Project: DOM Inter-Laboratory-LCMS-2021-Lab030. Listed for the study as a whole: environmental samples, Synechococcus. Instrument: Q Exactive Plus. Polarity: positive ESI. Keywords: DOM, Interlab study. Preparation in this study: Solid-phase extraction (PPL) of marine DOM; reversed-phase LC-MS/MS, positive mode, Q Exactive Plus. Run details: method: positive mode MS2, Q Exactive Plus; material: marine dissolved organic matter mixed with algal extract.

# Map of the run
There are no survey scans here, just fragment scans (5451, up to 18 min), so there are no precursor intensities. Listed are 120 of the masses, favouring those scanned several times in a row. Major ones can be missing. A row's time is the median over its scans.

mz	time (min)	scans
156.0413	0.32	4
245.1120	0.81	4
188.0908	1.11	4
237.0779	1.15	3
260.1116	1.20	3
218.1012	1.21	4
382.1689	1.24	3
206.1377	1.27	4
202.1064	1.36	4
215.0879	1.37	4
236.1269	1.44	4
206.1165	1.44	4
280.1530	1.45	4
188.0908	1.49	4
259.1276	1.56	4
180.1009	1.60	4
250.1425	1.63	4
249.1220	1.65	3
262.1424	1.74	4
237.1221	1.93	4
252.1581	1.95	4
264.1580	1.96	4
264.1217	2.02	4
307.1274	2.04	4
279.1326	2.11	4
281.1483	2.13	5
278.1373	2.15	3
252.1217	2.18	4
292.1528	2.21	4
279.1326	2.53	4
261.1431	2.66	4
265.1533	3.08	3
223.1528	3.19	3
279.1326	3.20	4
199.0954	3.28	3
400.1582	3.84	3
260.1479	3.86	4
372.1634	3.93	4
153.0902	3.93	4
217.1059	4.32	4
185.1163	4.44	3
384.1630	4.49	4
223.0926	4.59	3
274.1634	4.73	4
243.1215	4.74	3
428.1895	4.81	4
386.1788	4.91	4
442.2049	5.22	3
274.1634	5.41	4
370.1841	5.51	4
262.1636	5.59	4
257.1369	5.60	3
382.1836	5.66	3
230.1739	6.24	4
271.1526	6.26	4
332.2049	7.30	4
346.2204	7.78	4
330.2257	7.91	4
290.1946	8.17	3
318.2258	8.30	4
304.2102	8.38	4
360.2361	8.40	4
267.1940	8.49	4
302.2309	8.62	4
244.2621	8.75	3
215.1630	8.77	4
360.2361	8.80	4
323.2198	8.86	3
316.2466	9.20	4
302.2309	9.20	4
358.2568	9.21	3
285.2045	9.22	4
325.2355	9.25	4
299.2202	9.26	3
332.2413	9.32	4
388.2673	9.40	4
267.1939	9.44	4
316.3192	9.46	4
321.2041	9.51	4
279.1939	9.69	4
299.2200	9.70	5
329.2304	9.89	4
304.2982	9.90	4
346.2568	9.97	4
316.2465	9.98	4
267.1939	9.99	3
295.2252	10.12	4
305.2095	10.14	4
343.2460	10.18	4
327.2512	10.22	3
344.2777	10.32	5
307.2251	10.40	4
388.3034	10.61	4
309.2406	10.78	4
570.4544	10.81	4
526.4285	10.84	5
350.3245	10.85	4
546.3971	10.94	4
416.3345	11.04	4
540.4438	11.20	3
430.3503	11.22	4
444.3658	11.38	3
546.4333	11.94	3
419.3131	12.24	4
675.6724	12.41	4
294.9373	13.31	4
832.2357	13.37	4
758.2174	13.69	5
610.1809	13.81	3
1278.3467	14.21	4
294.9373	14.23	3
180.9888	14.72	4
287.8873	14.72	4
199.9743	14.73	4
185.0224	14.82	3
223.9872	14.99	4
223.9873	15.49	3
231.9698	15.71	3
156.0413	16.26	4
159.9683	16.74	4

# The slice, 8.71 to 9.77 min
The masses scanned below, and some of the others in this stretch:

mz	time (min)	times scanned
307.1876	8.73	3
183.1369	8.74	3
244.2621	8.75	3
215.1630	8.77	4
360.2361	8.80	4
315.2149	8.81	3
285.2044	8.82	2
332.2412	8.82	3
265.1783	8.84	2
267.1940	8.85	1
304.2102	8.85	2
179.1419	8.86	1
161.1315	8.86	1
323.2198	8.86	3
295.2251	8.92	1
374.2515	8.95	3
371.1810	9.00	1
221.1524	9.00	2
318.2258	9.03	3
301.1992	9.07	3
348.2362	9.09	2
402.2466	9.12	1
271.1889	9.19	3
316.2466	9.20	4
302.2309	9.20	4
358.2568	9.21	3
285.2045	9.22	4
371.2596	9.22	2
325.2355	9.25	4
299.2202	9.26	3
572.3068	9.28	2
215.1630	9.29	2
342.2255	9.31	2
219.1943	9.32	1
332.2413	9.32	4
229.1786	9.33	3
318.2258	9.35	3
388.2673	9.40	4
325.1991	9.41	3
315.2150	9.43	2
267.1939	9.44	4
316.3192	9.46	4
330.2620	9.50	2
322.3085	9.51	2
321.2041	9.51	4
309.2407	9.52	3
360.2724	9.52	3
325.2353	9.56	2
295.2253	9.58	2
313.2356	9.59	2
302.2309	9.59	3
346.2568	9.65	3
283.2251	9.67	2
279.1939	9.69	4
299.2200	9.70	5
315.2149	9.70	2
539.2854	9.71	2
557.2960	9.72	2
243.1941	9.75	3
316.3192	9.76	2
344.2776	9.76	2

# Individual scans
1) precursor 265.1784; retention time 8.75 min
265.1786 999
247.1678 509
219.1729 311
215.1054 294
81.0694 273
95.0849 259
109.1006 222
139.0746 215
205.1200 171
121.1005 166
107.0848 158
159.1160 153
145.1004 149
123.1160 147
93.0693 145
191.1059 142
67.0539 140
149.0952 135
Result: Ion formula C16H25O3+; adduct and structure open. (p = 0.99).
Annotated peaks: 265.1786 C16H25O3+ precursor; 247.1678 C16H23O2+ (loss of H2O); 219.1729 C15H23O+ (loss of CH2O2); 191.1059 C12H15O2+ (loss of C4H10O); 159.1160 C12H15+; 149.0952 C10H13O+; 145.1004 C11H13+; 139.0746 C8H11O2+; 123.1160 C9H15+; 109.1006 C8H13+; 107.0848 C8H11+; 95.0849 C7H11+; 93.0693 C7H9+; 81.0694 C6H9+; 67.0539 C5H7+

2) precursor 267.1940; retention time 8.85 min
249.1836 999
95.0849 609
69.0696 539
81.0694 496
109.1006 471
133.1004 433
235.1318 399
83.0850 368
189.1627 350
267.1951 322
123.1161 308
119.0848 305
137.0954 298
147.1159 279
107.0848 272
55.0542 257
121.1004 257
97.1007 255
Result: Ion formula C16H27O3+; adduct and structure open. (p = 1.00).
Annotated peaks: 267.1951 C16H27O3+ precursor; 249.1836 C16H25O2+ (loss of H2O); 189.1627 C14H21+ (loss of C2H6O3); 147.1159 C11H15+; 137.0954 C9H13O+; 133.1004 C10H13+; 123.1161 C9H15+; 119.0848 C9H11+; 109.1006 C8H13+; 107.0848 C8H11+; 97.1007 C7H13+; 95.0849 C7H11+; 83.0850 C6H11+; 81.0694 C6H9+; 69.0696 C5H9+; 55.0542 C4H7+

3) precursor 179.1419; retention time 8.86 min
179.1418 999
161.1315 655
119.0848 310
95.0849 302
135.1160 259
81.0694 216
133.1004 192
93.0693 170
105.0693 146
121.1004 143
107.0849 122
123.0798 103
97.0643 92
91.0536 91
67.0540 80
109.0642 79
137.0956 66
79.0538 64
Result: Ion formula C12H19O+; adduct and structure open. (p = 1.00).
Annotated peaks: 179.1418 C12H19O+ precursor; 161.1315 C12H17+ (loss of H2O); 137.0956 C9H13O+ (loss of C3H6); 135.1160 C10H15+ (loss of C2H4O); 133.1004 C10H13+ (loss of C2H6O); 123.0798 C8H11O+ (loss of C4H8); 119.0848 C9H11+ (loss of C3H8O); 109.0642 C7H9O+ (loss of C5H10); 107.0849 C8H11+ (loss of C4H8O); 105.0693 C8H9+ (loss of C4H10O); 97.0643 C6H9O+ (loss of C6H10); 95.0849 C7H11+ (loss of C5H8O); 93.0693 C7H9+ (loss of C5H10O); 91.0536 C7H7+ (loss of C5H12O); 81.0694 C6H9+ (loss of C6H10O); 79.0538 C6H7+; 67.0540 C5H7+

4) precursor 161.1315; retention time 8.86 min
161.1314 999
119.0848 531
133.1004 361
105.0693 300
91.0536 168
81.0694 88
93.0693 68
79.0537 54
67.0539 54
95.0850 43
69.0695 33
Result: Ion formula C12H17+; adduct and structure open. (p = 0.99).
Annotated peaks: 161.1314 C12H17+ precursor; 133.1004 C10H13+ (loss of C2H4); 119.0848 C9H11+ (loss of C3H6); 105.0693 C8H9+ (loss of C4H8); 95.0850 C7H11+ (loss of C5H6); 93.0693 C7H9+ (loss of C5H8); 91.0536 C7H7+ (loss of C5H10); 81.0694 C6H9+ (loss of C6H8); 79.0537 C6H7+ (loss of C6H10); 69.0695 C5H9+ (loss of C7H8); 67.0539 C5H7+ (loss of C7H10)

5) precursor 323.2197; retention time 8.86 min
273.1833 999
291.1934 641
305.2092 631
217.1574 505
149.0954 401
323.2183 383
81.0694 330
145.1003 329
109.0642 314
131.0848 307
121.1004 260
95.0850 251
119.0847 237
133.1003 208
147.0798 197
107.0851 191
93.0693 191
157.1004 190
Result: Ion formula C19H31O4+; adduct and structure open. (p = 1.00).
Annotated peaks: 323.2183 C19H31O4+ precursor; 305.2092 C19H29O3+ (loss of H2O); 291.1934 C18H27O3+ (loss of CH4O); 273.1833 C18H25O2+; 217.1574 C15H21O+; 157.1004 C12H13+; 149.0954 C10H13O+; 147.0798 C10H11O+; 145.1003 C11H13+; 133.1003 C10H13+; 131.0848 C10H11+; 119.0847 C9H11+; 109.0642 C7H9O+; 107.0851 C8H11+; 95.0850 C7H11+; 93.0693 C7H9+; 81.0694 C6H9+

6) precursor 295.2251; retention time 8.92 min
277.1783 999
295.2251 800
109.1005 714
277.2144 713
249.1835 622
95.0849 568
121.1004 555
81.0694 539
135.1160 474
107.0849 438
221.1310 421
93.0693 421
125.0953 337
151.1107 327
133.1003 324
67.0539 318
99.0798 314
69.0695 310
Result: Ion formula C18H31O3+; adduct and structure open. (p = 1.00).
Annotated peaks: 295.2251 C18H31O3+ precursor; 277.2144 C18H29O2+ (loss of H2O); 249.1835 C16H25O2+ (loss of C2H6O); 151.1107 C10H15O+; 135.1160 C10H15+; 133.1003 C10H13+; 125.0953 C8H13O+; 109.1005 C8H13+; 107.0849 C8H11+; 99.0798 C6H11O+; 95.0849 C7H11+; 93.0693 C7H9+; 81.0694 C6H9+; 69.0695 C5H9+; 67.0539 C5H7+

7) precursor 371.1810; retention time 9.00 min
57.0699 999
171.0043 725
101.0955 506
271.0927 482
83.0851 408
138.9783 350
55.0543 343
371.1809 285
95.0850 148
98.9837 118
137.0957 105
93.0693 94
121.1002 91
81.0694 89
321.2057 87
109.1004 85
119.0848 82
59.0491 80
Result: Likely formula C15H31O8P ([M+H]+, ion C15H32O8P+). (p = 0.82).
Chance of each structure for C15H31O8P [M+H]+: CCCCOCCOP(=O)(OCCOCCCC)OCC(=O)OC (in silico) 0.13; something else 0.87
Annotated peaks: 371.1809 C15H32O8P+ precursor; 271.0927 C9H20O7P+; 171.0043 C3H8O6P+; 138.9783 C2H4O5P+; 137.0957 C9H13O+; 119.0848 C9H11+; 109.1004 C8H13+; 101.0955 C6H13O+; 98.9837 H4O4P+; 95.0850 C7H11+; 93.0693 C7H9+; 83.0851 C6H11+; 81.0694 C6H9+; 59.0491 C3H7O+; 57.0699 C4H9+; 55.0543 C4H7+

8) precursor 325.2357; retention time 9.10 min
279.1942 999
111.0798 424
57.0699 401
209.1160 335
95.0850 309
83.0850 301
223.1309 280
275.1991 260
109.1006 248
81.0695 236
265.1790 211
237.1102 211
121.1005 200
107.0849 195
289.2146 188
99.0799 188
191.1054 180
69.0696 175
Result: Likely formula C19H32O4 ([M+H]+, ion C19H33O4+). (p = 0.83).
Annotated peaks: 289.2146 C19H29O2+ (loss of 2 H2O); 279.1942 C17H27O3+ (loss of C2H6O); 275.1991 C18H27O2+; 265.1790 C16H25O3+ (loss of C3H8O); 223.1309 C13H19O3+; 209.1160 C12H17O3+; 111.0798 C7H11O+; 109.1006 C8H13+; 107.0849 C8H11+; 99.0799 C6H11O+; 95.0850 C7H11+; 83.0850 C6H11+; 81.0695 C6H9+; 69.0696 C5H9+; 57.0699 C4H9+

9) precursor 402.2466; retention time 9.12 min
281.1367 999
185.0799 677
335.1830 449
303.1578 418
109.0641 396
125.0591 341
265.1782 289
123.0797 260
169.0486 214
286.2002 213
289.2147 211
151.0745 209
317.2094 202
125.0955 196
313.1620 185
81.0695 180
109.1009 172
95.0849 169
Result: Tentative composition C20H36NO7+. (p = 0.82).
Annotated peaks: 335.1830 C19H27O5+; 313.1620 C16H25O6+ (loss of C4H11NO); 303.1578 C18H23O4+; 289.2147 C19H29O2+; 286.2002 C15H28NO4+; 265.1782 C16H25O3+; 185.0799 C9H13O4+; 169.0486 C8H9O4+; 151.0745 C9H11O2+; 125.0955 C8H13O+; 125.0591 C7H9O2+; 123.0797 C8H11O+; 109.1009 C8H13+; 109.0641 C7H9O+; 95.0849 C7H11+; 81.0695 C6H9+

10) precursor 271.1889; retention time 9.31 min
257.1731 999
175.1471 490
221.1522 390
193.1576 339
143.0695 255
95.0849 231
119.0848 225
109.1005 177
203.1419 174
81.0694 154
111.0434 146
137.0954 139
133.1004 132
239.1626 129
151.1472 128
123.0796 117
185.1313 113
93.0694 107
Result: Tentatively the lipid FA 14:2;O2 methyl ester (C15H26O4, [M+H]+). (p = 0.54).
Annotated peaks: 257.1731 C14H25O4+ (loss of CH2); 239.1626 C14H23O3+ (loss of CH4O); 221.1522 C14H21O2+; 203.1419 C14H19O+; 193.1576 C13H21O+ (loss of C2H6O3); 185.1313 C14H17+; 175.1471 C13H19+; 151.1472 C11H19+; 143.0695 C7H11O3+; 137.0954 C9H13O+; 133.1004 C10H13+; 123.0796 C8H11O+; 119.0848 C9H11+; 111.0434 C6H7O2+; 109.1005 C8H13+; 95.0849 C7H11+; 93.0694 C7H9+; 81.0694 C6H9+

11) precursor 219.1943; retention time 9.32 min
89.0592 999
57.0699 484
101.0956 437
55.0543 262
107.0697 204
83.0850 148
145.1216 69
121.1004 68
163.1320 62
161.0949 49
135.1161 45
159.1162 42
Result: Likely 1-[2-(2-butoxyethoxy)ethoxy]butane, CCCCOCCOCCOCCCC (C12H26O3, [M+H]+). (p = 0.71). Class: Organooxygen compounds.
Chance of each structure for C12H26O3 [M+H]+: 1-[2-(2-butoxyethoxy)ethoxy]butane, CCCCOCCOCCOCCCC 0.71; something else 0.29
Annotated peaks: 163.1320 C8H19O3+ (piece *OCCOCCOCCCC); 145.1216 C8H17O2+ (piece *CCOCCOCCCC); 135.1161 C10H15+; 107.0697 C4H11O3+; 101.0956 C6H13O+ (piece *CCOCCCC); 83.0850 C6H11+; 57.0699 C4H9+ (piece *CCCC); 55.0543 C4H7+

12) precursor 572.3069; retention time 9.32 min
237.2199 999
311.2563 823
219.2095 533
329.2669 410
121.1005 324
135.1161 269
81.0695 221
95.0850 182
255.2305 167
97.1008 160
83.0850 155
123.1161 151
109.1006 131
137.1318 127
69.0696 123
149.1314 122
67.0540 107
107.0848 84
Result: Likely the lipid SQMG 16:1 (C25H46O11S, [M+NH4]+). (p = 0.79).
Annotated peaks: 329.2669 C19H37O4+; 311.2563 C19H35O3+; 255.2305 C16H31O2+; 237.2199 C16H29O+; 219.2095 C16H27+; 149.1314 C11H17+; 137.1318 C10H17+; 135.1161 C10H15+; 123.1161 C9H15+; 109.1006 C8H13+; 107.0848 C8H11+; 97.1008 C7H13+; 95.0850 C7H11+; 83.0850 C6H11+; 81.0695 C6H9+; 69.0696 C5H9+; 67.0540 C5H7+

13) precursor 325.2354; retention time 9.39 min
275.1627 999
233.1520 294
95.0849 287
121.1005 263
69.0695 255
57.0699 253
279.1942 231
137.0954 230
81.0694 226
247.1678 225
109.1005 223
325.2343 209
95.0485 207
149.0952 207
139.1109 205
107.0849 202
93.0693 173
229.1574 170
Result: Likely formula C19H32O4 ([M+H]+, ion C19H33O4+). (p = 0.71).
Annotated peaks: 325.2343 C19H33O4+ precursor; 279.1942 C17H27O3+ (loss of C2H6O); 247.1678 C16H23O2+; 229.1574 C16H21O+; 149.0952 C10H13O+; 139.1109 C9H15O+; 137.0954 C9H13O+; 109.1005 C8H13+; 107.0849 C8H11+; 95.0849 C7H11+; 95.0485 C6H7O+; 93.0693 C7H9+; 81.0694 C6H9+; 69.0695 C5H9+; 57.0699 C4H9+

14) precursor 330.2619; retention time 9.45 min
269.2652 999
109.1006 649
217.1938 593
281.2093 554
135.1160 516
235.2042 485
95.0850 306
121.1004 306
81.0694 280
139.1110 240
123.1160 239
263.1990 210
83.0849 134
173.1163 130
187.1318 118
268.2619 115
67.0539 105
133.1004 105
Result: Likely formula C18H32O4 ([M+NH4]+, ion C18H36NO4+). (p = 0.99).
Annotated peaks: 281.2093 C17H29O3+; 268.2619 C17H34NO+ (loss of CH2O3); 263.1990 C17H27O2+; 235.2042 C16H27O+; 217.1938 C16H25+; 187.1318 C10H19O3+; 173.1163 C9H17O3+; 139.1110 C9H15O+; 135.1160 C10H15+; 133.1004 C10H13+; 123.1160 C9H15+; 109.1006 C8H13+; 95.0850 C7H11+; 83.0849 C6H11+; 81.0694 C6H9+; 67.0539 C5H7+

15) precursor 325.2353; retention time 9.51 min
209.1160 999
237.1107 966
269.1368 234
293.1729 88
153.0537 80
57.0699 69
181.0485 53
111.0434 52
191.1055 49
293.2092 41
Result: Ion formula C19H33O4+; adduct and structure open. A better scan would help confirm this. Much of the strong signal is not assigned to this ion.

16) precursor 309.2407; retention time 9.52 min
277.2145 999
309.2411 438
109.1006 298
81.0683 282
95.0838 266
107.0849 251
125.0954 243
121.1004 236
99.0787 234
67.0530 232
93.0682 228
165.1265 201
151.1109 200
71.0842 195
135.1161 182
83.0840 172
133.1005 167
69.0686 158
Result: Tentatively the lipid FA 18:3;O methyl ester (C19H32O3, [M+H]+). (p = 0.62).
Annotated peaks: 309.2411 C19H33O3+ precursor; 277.2145 C18H29O2+ (loss of CH4O); 165.1265 C11H17O+; 151.1109 C10H15O+; 135.1161 C10H15+; 133.1005 C10H13+; 125.0954 C8H13O+; 109.1006 C8H13+; 107.0849 C8H11+; 71.0842 C5H11+; 69.0686 C5H9+; 67.0530 C5H7+

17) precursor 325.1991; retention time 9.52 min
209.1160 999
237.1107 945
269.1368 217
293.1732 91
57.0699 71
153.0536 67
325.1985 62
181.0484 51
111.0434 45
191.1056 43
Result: Likely formula C18H28O5 ([M+H]+, ion C18H29O5+). (p = 0.83).
Annotated peaks: 325.1985 C18H29O5+ precursor; 293.1732 C17H25O4+ (loss of CH4O); 269.1368 C14H21O5+ (loss of C4H8); 237.1107 C13H17O4+ (loss of C5H12O); 209.1160 C12H17O3+; 191.1056 C12H15O2+; 181.0484 C9H9O4+; 153.0536 C8H9O3+; 111.0434 C6H7O2+; 57.0699 C4H9+

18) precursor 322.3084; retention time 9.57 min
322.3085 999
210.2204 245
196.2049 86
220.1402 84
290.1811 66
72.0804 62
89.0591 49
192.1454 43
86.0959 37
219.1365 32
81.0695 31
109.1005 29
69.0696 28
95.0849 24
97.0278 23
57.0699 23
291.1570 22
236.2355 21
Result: Ion formula C21H40NO+; adduct and structure open. A better scan would help confirm this. (p = 0.96).
Annotated peaks: 322.3085 C21H40NO+ precursor; 236.2355 C16H30N+ (loss of C5H10O); 210.2204 C14H28N+; 196.2049 C13H26N+; 109.1005 C8H13+; 95.0849 C7H11+; 86.0959 C5H12N+; 81.0695 C6H9+; 72.0804 C4H10N+; 69.0696 C5H9+; 57.0699 C4H9+

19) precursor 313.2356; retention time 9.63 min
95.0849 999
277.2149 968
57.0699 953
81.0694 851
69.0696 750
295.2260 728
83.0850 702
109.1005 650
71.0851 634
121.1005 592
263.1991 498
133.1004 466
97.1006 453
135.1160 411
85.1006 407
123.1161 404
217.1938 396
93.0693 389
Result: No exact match. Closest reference: FA 18:2 ([M+H]+ 281.2475), shifted by +31.9898 (+O2). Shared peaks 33, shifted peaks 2. Formula C18H32O4, [M+H]+. Probably two more oxygens; the site is not known. The link is tentative.
Annotated peaks: 295.2260 C18H31O3+ (loss of H2O); 277.2149 C18H29O2+ (loss of 2 H2O); 135.1160 C10H15+; 133.1004 C10H13+; 123.1161 C9H15+; 109.1005 C8H13+; 97.1006 C7H13+; 95.0849 C7H11+; 93.0693 C7H9+; 85.1006 C6H13+; 83.0850 C6H11+; 81.0694 C6H9+; 71.0851 C5H11+; 69.0696 C5H9+; 57.0699 C4H9+

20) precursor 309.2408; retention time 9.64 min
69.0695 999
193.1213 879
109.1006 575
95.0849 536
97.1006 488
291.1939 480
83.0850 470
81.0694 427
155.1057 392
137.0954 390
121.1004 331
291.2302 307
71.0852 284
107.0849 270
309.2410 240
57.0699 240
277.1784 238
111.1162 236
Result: Level 3: related to the [M+H]+ ion of b-Caryophyllene oxide, C=C1CCC2OC2(C)CCC2C1CC2(C)C, with +C4H8O2 (+88.0524 Da). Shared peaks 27, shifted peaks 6. Ion C19H33O3+, neutral C19H32O3. Treat the relationship as a lead only.
Annotated peaks: 309.2410 C19H33O3+ precursor; 291.2302 C19H31O2+ (loss of H2O); 193.1213 C12H17O2+; 155.1057 C9H15O2+; 137.0954 C9H13O+; 111.1162 C8H15+; 109.1006 C8H13+; 107.0849 C8H11+; 97.1006 C7H13+; 95.0849 C7H11+; 83.0850 C6H11+; 81.0694 C6H9+; 69.0695 C5H9+; 57.0699 C4H9+

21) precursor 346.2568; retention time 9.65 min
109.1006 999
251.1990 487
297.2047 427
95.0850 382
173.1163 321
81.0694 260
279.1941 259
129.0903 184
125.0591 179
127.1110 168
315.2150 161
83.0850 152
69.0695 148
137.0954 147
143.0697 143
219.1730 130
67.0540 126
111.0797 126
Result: Ion formula C18H36NO5+; adduct and structure open. (p = 0.99).
Annotated peaks: 315.2150 C17H31O5+ (loss of CH5N); 297.2047 C17H29O4+; 279.1941 C17H27O3+; 251.1990 C16H27O2+; 219.1730 C15H23O+; 173.1163 C9H17O3+; 143.0697 C7H11O3+; 137.0954 C9H13O+; 129.0903 C7H13O2+; 127.1110 C8H15O+; 125.0591 C7H9O2+; 111.0797 C7H11O+; 109.1006 C8H13+; 95.0850 C7H11+; 83.0850 C6H11+; 81.0694 C6H9+; 69.0695 C5H9+; 67.0540 C5H7+

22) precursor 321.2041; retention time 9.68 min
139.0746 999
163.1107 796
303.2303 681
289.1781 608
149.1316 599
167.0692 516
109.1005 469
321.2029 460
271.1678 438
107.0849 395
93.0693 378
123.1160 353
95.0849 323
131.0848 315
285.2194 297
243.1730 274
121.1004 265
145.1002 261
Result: Ion formula C19H29O4+; adduct and structure open. (p = 1.00).
Annotated peaks: 321.2029 C19H29O4+ precursor; 289.1781 C18H25O3+ (loss of CH4O); 271.1678 C18H23O2+; 243.1730 C17H23O+ (loss of C2H6O3); 167.0692 C9H11O3+; 163.1107 C11H15O+; 149.1316 C11H17+; 145.1002 C11H13+; 139.0746 C8H11O2+; 131.0848 C10H11+; 123.1160 C9H15+; 109.1005 C8H13+; 107.0849 C8H11+; 95.0849 C7H11+; 93.0693 C7H9+

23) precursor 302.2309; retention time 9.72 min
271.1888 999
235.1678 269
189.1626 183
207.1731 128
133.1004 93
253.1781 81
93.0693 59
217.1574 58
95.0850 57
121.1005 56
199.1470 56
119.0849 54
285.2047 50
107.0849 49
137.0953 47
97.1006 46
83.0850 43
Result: Ion formula C16H32NO4+; adduct and structure open. (p = 1.00).
Annotated peaks: 285.2047 C16H29O4+ (loss of NH3); 271.1888 C15H27O4+ (loss of CH5N); 253.1781 C15H25O3+; 235.1678 C15H23O2+; 217.1574 C15H21O+; 207.1731 C14H23O+; 199.1470 C15H19+; 189.1626 C14H21+; 137.0953 C9H13O+; 133.1004 C10H13+; 119.0849 C9H11+; 107.0849 C8H11+; 97.1006 C7H13+; 95.0850 C7H11+; 93.0693 C7H9+; 83.0850 C6H11+

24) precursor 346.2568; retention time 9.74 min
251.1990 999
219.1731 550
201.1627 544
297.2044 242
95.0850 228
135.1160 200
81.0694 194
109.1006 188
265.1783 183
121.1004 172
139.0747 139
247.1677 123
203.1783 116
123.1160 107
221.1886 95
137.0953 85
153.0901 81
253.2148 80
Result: Ion formula C18H36NO5+; adduct and structure open. (p = 1.00).
Annotated peaks: 297.2044 C17H29O4+; 265.1783 C16H25O3+; 253.2148 C16H29O2+ (loss of C2H7NO3); 251.1990 C16H27O2+; 247.1677 C16H23O2+; 221.1886 C15H25O+; 219.1731 C15H23O+; 203.1783 C15H23+; 201.1627 C15H21+; 153.0901 C9H13O2+; 139.0747 C8H11O2+; 137.0953 C9H13O+; 135.1160 C10H15+; 123.1160 C9H15+; 109.1006 C8H13+; 95.0850 C7H11+; 81.0694 C6H9+

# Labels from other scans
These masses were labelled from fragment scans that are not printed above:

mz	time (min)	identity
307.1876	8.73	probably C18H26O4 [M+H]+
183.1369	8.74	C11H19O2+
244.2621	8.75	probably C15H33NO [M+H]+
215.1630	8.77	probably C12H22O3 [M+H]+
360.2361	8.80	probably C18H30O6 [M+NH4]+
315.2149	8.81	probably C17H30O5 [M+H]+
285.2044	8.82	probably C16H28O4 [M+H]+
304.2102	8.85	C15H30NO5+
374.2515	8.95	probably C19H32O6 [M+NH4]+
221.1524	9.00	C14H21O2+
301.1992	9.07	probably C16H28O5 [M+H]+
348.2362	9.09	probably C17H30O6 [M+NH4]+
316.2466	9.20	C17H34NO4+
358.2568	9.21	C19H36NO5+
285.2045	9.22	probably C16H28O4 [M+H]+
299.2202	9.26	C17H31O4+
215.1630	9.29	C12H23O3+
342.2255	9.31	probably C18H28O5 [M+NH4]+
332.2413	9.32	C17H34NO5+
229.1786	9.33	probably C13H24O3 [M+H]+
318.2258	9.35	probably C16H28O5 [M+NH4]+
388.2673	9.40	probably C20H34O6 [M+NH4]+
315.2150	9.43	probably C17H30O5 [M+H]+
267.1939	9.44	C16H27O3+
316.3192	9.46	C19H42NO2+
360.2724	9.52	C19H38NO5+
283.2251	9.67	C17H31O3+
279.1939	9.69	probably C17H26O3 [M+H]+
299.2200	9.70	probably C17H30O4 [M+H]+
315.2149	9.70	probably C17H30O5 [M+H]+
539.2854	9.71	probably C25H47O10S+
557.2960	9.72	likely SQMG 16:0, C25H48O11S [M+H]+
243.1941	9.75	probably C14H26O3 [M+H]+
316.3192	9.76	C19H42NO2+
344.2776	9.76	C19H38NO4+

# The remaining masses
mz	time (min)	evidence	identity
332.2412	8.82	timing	probably [M+NH4]+ of the molecule that gives 315.2149 (C17H30O5)
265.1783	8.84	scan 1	C16H25O3+
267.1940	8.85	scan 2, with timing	probably [M+H-H2O]+ of the molecule that gives 285.2044 (C16H28O4)
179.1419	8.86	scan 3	C12H19O+
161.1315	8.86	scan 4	C12H17+
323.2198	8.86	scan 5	C19H31O4+
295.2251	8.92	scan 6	C18H31O3+
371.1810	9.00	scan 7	probably C15H31O8P [M+H]+
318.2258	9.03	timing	probably [M+NH4]+ of the molecule that gives 301.1992 (C16H28O5)
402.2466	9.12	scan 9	tentatively C20H36NO7+
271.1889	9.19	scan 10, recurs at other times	tentatively FA 14:2;O2 methyl ester, C15H26O4 [M+H]+ (perhaps background, or a peak's tail)
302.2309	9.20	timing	probably [M+NH4]+ of the molecule that gives 285.2045 (C16H28O4)
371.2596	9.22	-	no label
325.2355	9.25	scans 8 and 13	probably C19H32O4 [M+H]+
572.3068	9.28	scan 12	likely SQMG 16:1, C25H46O11S [M+NH4]+
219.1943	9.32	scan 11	likely 1-[2-(2-butoxyethoxy)ethoxy]butane, C12H26O3 [M+H]+, usually a lab contaminant
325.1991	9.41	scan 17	probably C18H28O5 [M+H]+
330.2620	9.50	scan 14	probably C18H32O4 [M+NH4]+
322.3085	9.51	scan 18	probably C21H40NO+
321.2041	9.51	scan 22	C19H29O4+
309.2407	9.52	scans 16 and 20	tentatively FA 18:3;O methyl ester, C19H32O3 [M+H]+
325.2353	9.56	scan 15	probably C19H33O4+ (the spectrum may be mixed)
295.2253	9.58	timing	probably [M+H-H2O]+ of the molecule that gives 313.2356 (C18H32O4)
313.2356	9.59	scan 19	probably C18H32O4 [M+H]+
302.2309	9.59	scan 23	C16H32NO4+
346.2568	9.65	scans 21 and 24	C18H36NO5+

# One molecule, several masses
- At 8.81 min, 2 masses probably come from one molecule, C17H30O5: 315.2149 [M+H]+ and 332.2412 [M+NH4]+.
- At 8.82 min, 2 masses probably come from one molecule, C16H28O4: 285.2044 [M+H]+ and 267.1940 [M+H-H2O]+.
- At 9.07 min, 2 masses probably come from one molecule, C16H28O5: 301.1992 [M+H]+ and 318.2258 [M+NH4]+.
- At 9.22 min, 2 masses probably come from one molecule, C16H28O4: 285.2045 [M+H]+ and 302.2309 [M+NH4]+.
- At 9.59 min, 2 masses probably come from one molecule, C18H32O4: 313.2356 [M+H]+ and 295.2253 [M+H-H2O]+.